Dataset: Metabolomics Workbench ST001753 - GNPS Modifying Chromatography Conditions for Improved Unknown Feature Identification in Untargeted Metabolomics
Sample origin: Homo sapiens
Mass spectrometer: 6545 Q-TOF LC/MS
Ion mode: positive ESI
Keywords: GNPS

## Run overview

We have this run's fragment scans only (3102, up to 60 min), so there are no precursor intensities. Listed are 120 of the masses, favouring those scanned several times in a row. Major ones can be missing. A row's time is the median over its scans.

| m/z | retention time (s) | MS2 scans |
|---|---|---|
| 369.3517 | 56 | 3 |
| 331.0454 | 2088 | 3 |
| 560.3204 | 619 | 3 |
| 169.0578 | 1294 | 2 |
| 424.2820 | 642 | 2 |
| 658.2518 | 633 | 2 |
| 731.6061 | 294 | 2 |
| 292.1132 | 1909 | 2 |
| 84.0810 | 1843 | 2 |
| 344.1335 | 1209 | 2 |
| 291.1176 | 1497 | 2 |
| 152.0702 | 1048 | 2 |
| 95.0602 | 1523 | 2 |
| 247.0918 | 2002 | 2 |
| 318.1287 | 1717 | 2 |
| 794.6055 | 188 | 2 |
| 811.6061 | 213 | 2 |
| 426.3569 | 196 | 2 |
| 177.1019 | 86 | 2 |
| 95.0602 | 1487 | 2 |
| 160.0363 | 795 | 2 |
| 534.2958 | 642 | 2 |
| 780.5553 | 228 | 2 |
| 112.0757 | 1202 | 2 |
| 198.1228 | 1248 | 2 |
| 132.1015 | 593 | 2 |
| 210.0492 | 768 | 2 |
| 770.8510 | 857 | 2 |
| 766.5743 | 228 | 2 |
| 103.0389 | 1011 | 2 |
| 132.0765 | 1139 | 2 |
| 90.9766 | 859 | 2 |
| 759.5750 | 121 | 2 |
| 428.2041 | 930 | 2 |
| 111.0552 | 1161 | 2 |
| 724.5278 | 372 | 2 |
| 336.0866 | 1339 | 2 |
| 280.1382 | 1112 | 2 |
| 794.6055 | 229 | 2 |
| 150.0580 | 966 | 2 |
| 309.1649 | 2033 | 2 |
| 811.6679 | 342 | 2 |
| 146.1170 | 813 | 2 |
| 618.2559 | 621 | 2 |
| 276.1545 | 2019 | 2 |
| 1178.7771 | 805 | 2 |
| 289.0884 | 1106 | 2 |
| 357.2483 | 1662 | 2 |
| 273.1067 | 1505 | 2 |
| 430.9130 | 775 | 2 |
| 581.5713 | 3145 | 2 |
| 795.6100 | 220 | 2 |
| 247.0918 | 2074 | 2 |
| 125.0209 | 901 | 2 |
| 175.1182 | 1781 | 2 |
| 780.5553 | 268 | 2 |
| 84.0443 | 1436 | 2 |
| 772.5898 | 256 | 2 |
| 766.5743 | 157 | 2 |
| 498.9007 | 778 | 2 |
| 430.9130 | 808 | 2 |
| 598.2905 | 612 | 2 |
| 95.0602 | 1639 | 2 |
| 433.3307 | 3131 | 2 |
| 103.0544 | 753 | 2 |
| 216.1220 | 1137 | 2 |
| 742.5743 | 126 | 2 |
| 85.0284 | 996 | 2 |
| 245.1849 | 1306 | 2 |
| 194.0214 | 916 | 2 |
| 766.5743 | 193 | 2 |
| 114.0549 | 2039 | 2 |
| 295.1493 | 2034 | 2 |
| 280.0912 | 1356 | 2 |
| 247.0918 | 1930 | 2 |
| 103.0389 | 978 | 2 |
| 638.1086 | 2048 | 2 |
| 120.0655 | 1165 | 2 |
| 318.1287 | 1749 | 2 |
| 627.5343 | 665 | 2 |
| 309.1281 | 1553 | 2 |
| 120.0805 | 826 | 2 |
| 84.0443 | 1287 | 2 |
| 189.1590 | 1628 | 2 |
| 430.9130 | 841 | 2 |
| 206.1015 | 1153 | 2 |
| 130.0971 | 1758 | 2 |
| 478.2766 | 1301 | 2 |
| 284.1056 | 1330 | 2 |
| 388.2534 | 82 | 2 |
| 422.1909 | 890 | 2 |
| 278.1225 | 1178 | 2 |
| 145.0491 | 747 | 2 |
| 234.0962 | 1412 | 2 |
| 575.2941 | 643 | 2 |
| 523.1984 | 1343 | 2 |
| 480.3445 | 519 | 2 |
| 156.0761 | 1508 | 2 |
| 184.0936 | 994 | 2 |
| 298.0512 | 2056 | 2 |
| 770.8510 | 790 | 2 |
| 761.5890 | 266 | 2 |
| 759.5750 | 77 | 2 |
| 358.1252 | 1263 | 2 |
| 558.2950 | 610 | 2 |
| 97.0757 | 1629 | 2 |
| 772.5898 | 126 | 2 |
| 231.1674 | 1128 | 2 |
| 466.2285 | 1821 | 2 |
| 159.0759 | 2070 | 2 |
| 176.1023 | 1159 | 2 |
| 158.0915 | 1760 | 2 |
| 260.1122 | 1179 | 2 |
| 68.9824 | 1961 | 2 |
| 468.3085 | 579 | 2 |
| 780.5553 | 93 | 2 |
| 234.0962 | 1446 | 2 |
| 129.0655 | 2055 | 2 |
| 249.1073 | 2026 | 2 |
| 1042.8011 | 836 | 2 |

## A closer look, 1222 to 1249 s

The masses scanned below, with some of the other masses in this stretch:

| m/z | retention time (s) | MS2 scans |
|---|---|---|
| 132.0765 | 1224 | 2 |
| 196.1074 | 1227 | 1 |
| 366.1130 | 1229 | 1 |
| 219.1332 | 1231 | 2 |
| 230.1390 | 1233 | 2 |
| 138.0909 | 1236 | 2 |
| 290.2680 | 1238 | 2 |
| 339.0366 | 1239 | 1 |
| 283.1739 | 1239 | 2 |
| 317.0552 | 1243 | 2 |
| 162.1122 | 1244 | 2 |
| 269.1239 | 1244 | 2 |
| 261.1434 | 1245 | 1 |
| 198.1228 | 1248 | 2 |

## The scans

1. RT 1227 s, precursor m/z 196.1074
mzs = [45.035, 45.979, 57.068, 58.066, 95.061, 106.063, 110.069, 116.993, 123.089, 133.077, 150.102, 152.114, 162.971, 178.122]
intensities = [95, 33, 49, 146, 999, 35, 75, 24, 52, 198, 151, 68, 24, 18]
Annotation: C9H14N3O2+; most likely C9H13N3O2 as [M+H]+. No structure assigned.
Peak assignments: 58.066 C3H8N+; 95.061 C5H7N2+; 133.077 C8H9N2+; 150.102 C8H12N3+

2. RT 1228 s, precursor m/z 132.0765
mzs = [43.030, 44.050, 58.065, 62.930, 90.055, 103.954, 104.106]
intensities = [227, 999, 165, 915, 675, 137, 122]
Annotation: [M+H]+ of C4H9N3O2; a weak lead is Creatine, CN(CC(=O)O)C(=N)N or something close to it. Likely class: Carboxylic acids and derivatives.
Peak assignments: 44.050 C2H6N+; 58.065 C3H8N+; 90.055 C3H8NO2+
Chance of each structure for C4H9N3O2 [M+H]+: Creatine, CN(CC(=O)O)C(=N)N: 0.42; none of these: 0.58

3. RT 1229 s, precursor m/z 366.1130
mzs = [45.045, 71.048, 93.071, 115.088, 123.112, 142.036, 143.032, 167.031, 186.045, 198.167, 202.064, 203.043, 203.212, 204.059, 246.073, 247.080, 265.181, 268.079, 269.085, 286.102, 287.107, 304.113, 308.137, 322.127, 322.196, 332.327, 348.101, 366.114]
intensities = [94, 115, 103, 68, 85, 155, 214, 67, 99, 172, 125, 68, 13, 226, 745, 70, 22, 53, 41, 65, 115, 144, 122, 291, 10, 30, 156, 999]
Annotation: Tentative composition C15H21NNaO8+. This ion alone may not settle the call.
Peak assignments: 71.048 C4H7O+; 93.071 C7H9+; 142.036 C2H8NO6+; 143.032 C4H8NaO4+; 167.031 C6H8NaO4+; 246.073 C11H13NNaO4+; 322.127 C14H21NNaO6+; 366.114 precursor

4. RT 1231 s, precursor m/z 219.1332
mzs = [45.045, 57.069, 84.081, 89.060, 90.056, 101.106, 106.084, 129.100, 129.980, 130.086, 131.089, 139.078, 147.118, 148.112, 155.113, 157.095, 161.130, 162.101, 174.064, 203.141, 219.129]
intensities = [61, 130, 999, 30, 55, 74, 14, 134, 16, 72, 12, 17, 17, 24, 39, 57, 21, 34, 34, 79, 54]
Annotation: C9H19N2O4+; most likely C9H18N2O4 as [M+H]+. No structure assigned. Likely class: Carboxylic acids and derivatives.
Peak assignments: 57.069 C4H9+; 84.081 C5H10N+; 90.056 C3H8NO2+; 101.106 C5H13N2+; 130.086 C6H12NO2+

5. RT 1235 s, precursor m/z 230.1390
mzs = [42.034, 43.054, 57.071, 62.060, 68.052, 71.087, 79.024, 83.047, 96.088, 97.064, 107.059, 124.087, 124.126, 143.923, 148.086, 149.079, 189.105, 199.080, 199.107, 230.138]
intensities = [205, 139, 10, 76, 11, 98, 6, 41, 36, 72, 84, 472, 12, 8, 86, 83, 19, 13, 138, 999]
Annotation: Tentative composition C12H16N5+. Likely class: Diazines. This scan alone may not settle the call.
Peak assignments: 42.034 C2H4N+; 43.054 C3H7+; 71.087 C5H11+; 124.087 C6H10N3+; 148.086 C8H10N3+; 230.138 precursor

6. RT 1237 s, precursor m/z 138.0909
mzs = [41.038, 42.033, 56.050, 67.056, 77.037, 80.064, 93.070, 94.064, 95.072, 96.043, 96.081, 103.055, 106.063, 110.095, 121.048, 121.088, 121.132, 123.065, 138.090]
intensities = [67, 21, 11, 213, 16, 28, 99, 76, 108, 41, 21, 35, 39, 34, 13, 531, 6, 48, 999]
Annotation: Ion formula C8H12NO+; adduct and structure open.
Peak assignments: 41.038 C3H5+; 42.033 C2H4N+; 93.070 C7H9+; 96.043 C5H6NO+; 103.055 C8H7+; 110.095 C7H12N+; 138.090 precursor
Chance of each structure for C8H12NO [M]+: 1-hydroxy-2,3,6-trimethylpyridin-1-ium, Cc1ccc(C)[n+](O)c1C: 0.08; 1-hydroxy-3,4,5-trimethylpyridin-1-ium, Cc1c[n+](O)cc(C)c1C: 0.07; 1-hydroxy-2,4,5-trimethylpyridin-1-ium, Cc1cc(C)[n+](O)cc1C: 0.06; 1-hydroxy-2,4,6-trimethylpyridin-1-ium, Cc1cc(C)[n+](O)c(C)c1: 0.06; 1-hydroxy-2,3,4-trimethylpyridin-1-ium, Cc1cc[n+](O)c(C)c1C: 0.05; none of these: 0.68

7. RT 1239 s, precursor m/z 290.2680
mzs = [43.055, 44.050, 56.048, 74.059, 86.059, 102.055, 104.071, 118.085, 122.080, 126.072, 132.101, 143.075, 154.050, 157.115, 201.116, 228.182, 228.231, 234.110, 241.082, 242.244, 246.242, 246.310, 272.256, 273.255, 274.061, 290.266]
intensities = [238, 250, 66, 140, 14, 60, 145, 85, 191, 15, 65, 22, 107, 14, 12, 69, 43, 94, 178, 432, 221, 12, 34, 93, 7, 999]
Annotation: Tentative composition C16H36NO3+.
Peak assignments: 43.055 C3H7+; 44.050 C2H6N+; 74.059 C3H8NO+; 102.055 C4H8NO2+; 104.071 C4H10NO2+; 118.085 C5H12NO2+; 122.080 C4H12NO3+; 132.101 C6H14NO2+; 228.231 C14H30NO+; 246.242 C14H32NO2+; 272.256 C16H34NO2+; 290.266 precursor

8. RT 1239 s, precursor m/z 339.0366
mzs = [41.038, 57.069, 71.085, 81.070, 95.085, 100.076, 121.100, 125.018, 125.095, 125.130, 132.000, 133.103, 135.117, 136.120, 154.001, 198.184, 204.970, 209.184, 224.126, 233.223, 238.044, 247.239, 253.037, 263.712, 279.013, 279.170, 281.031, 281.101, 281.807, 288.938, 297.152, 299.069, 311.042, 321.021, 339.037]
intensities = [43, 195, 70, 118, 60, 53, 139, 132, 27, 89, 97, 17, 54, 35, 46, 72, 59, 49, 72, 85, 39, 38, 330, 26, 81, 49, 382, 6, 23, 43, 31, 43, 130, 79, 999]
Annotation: Losses from the precursor: CO to 311.042, C3H2O3 to 253.037. Fragments with one fitting formula: 135.117 C10H15+, 71.085 C5H11+, 57.069 C4H9+, 41.038 C3H5+.

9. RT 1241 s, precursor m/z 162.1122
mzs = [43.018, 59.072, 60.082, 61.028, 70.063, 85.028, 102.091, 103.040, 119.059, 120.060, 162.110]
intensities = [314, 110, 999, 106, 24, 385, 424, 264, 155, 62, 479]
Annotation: Ion formula C7H16NO3+; adduct and structure open. Likely class: Organonitrogen compounds.
Peak assignments: 43.018 C2H3O+; 60.082 C3H10N+; 61.028 C2H5O2+; 85.028 C4H5O2+; 102.091 C5H12NO+; 103.040 C4H7O3+

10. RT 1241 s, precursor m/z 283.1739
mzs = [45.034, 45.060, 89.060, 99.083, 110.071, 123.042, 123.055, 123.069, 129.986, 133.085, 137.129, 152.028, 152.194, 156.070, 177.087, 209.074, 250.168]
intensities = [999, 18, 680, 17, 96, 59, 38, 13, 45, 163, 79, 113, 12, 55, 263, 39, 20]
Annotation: Formula candidates: C12H27O7+ 0.33. Fragments with one fitting formula: 89.060 C4H9O2+, 45.034 C2H5O+.

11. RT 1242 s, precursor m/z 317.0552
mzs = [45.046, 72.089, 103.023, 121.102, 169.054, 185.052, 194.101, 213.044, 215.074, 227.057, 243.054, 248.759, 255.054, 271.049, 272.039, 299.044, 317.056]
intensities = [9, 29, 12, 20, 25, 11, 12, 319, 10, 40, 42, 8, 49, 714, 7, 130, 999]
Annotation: Formula candidates: C10H13N4O6S+ 0.45. Losses from the precursor: H2O to 299.044, CH2O2 to 271.049.

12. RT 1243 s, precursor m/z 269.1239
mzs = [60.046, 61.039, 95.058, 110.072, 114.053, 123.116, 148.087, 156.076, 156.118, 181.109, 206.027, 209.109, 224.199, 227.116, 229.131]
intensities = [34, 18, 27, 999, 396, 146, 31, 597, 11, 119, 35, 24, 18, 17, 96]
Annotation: Putatively N-Acetyl-L-carnosine (C11H16N4O4, [M+H]+): CC(=O)NCCC(=O)NC(Cc1cnc[nH]1)C(=O)O Isomers are not excluded. Compound class: Peptidomimetics.
Peak assignments: 110.072 C5H8N3+ histidine immonium; 156.076 C6H10N3O2+; 181.109 C8H13N4O+

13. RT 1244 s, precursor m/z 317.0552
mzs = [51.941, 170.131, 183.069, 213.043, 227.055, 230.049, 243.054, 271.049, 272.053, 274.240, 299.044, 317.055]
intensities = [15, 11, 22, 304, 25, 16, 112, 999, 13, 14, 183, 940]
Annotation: Formula candidates: C10H13N4O6S+ 0.65; C12H14ClN2O6+ 0.09. The first would be C10H12N4O6S as [M+H]+. Assuming C10H13N4O6S+: peaks explained: 299.044 C10H11N4O5S+, 271.049 C9H11N4O4S+, 243.054 C8H11N4O3S+. Losses from the precursor: H2O to 299.044, CH2O2 to 271.049, C2H2O3 to 243.054.

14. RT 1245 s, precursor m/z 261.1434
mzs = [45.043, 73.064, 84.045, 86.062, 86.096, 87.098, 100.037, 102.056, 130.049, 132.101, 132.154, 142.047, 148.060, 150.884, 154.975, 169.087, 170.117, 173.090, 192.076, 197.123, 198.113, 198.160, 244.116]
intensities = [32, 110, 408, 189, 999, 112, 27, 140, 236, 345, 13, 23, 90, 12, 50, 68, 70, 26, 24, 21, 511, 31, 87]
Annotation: Tentative: gamma-Glutamylleucine (C11H20N2O5, [M+H]+), CC(C)CC(NC(=O)CCC(N)C(=O)O)C(=O)O, or a close isomer. Class: Carboxylic acids and derivatives.
Peak assignments: 84.045 C4H6NO+; 86.096 C5H12N+; 102.056 C4H8NO2+; 130.049 C5H8NO3+; 132.101 C6H14NO2+; 169.087 C9H13O3+; 170.117 C9H16NO2+; 198.113 C10H16NO3+; 244.116 C11H18NO5+

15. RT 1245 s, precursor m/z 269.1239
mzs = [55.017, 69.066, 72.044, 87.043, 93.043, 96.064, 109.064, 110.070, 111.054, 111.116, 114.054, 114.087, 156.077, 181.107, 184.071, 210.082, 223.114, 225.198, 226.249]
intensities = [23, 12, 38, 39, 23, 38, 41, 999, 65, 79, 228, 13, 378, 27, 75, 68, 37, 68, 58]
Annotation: C11H16N4O4, [M+H]+: N-Acetyl-L-carnosine or an isomer (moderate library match). CC(=O)NCCC(=O)NC(Cc1cnc[nH]1)C(=O)O. (Organic acids and derivatives > Peptidomimetics).
Peak assignments: 72.044 C3H6NO+; 93.043 C5H5N2+; 110.070 C5H8N3+; 156.077 C6H10N3O2+; 181.107 C8H13N4O+

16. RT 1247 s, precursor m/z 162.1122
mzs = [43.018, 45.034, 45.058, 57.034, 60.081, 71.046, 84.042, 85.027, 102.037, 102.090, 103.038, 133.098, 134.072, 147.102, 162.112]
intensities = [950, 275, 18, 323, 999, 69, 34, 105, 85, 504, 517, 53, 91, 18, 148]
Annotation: Ion formula C7H16NO3+; adduct and structure open. Likely class: Organonitrogen compounds.
Peak assignments: 43.018 C2H3O+; 45.034 C2H5O+; 57.034 C3H5O+; 60.081 C3H10N+; 85.027 C4H5O2+; 102.090 C5H12NO+; 103.038 C4H7O3+; 162.112 precursor

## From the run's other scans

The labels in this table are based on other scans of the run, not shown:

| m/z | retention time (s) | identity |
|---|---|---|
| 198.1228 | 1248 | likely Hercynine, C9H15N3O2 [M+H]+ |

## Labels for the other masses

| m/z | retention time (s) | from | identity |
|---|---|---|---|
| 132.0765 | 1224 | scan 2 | tentatively Creatine or an isomer, C4H9N3O2 [M+H]+ |
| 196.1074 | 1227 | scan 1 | probably C9H13N3O2 [M+H]+ |
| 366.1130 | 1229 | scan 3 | tentatively C15H21NNaO8+ |
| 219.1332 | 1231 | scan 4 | probably C9H18N2O4 [M+H]+ |
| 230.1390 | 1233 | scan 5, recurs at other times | tentatively C12H16N5+ (perhaps background, or a peak's tail) |
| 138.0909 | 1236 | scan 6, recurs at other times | C8H12NO+ (perhaps background, or a peak's tail) |
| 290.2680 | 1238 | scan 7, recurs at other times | tentatively C16H36NO3+ (perhaps background, or a peak's tail) |
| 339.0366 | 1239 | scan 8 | unknown |
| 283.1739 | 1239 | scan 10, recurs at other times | unknown (perhaps background, or a peak's tail) |
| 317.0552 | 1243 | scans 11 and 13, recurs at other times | unknown (perhaps background, or a peak's tail) |
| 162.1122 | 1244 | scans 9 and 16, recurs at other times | C7H16NO3+ (perhaps background, or a peak's tail) |
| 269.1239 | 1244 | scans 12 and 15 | putatively N-Acetyl-L-carnosine, C11H16N4O4 [M+H]+ |
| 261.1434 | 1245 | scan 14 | tentatively gamma-Glutamylleucine or an isomer, C11H20N2O5 [M+H]+ |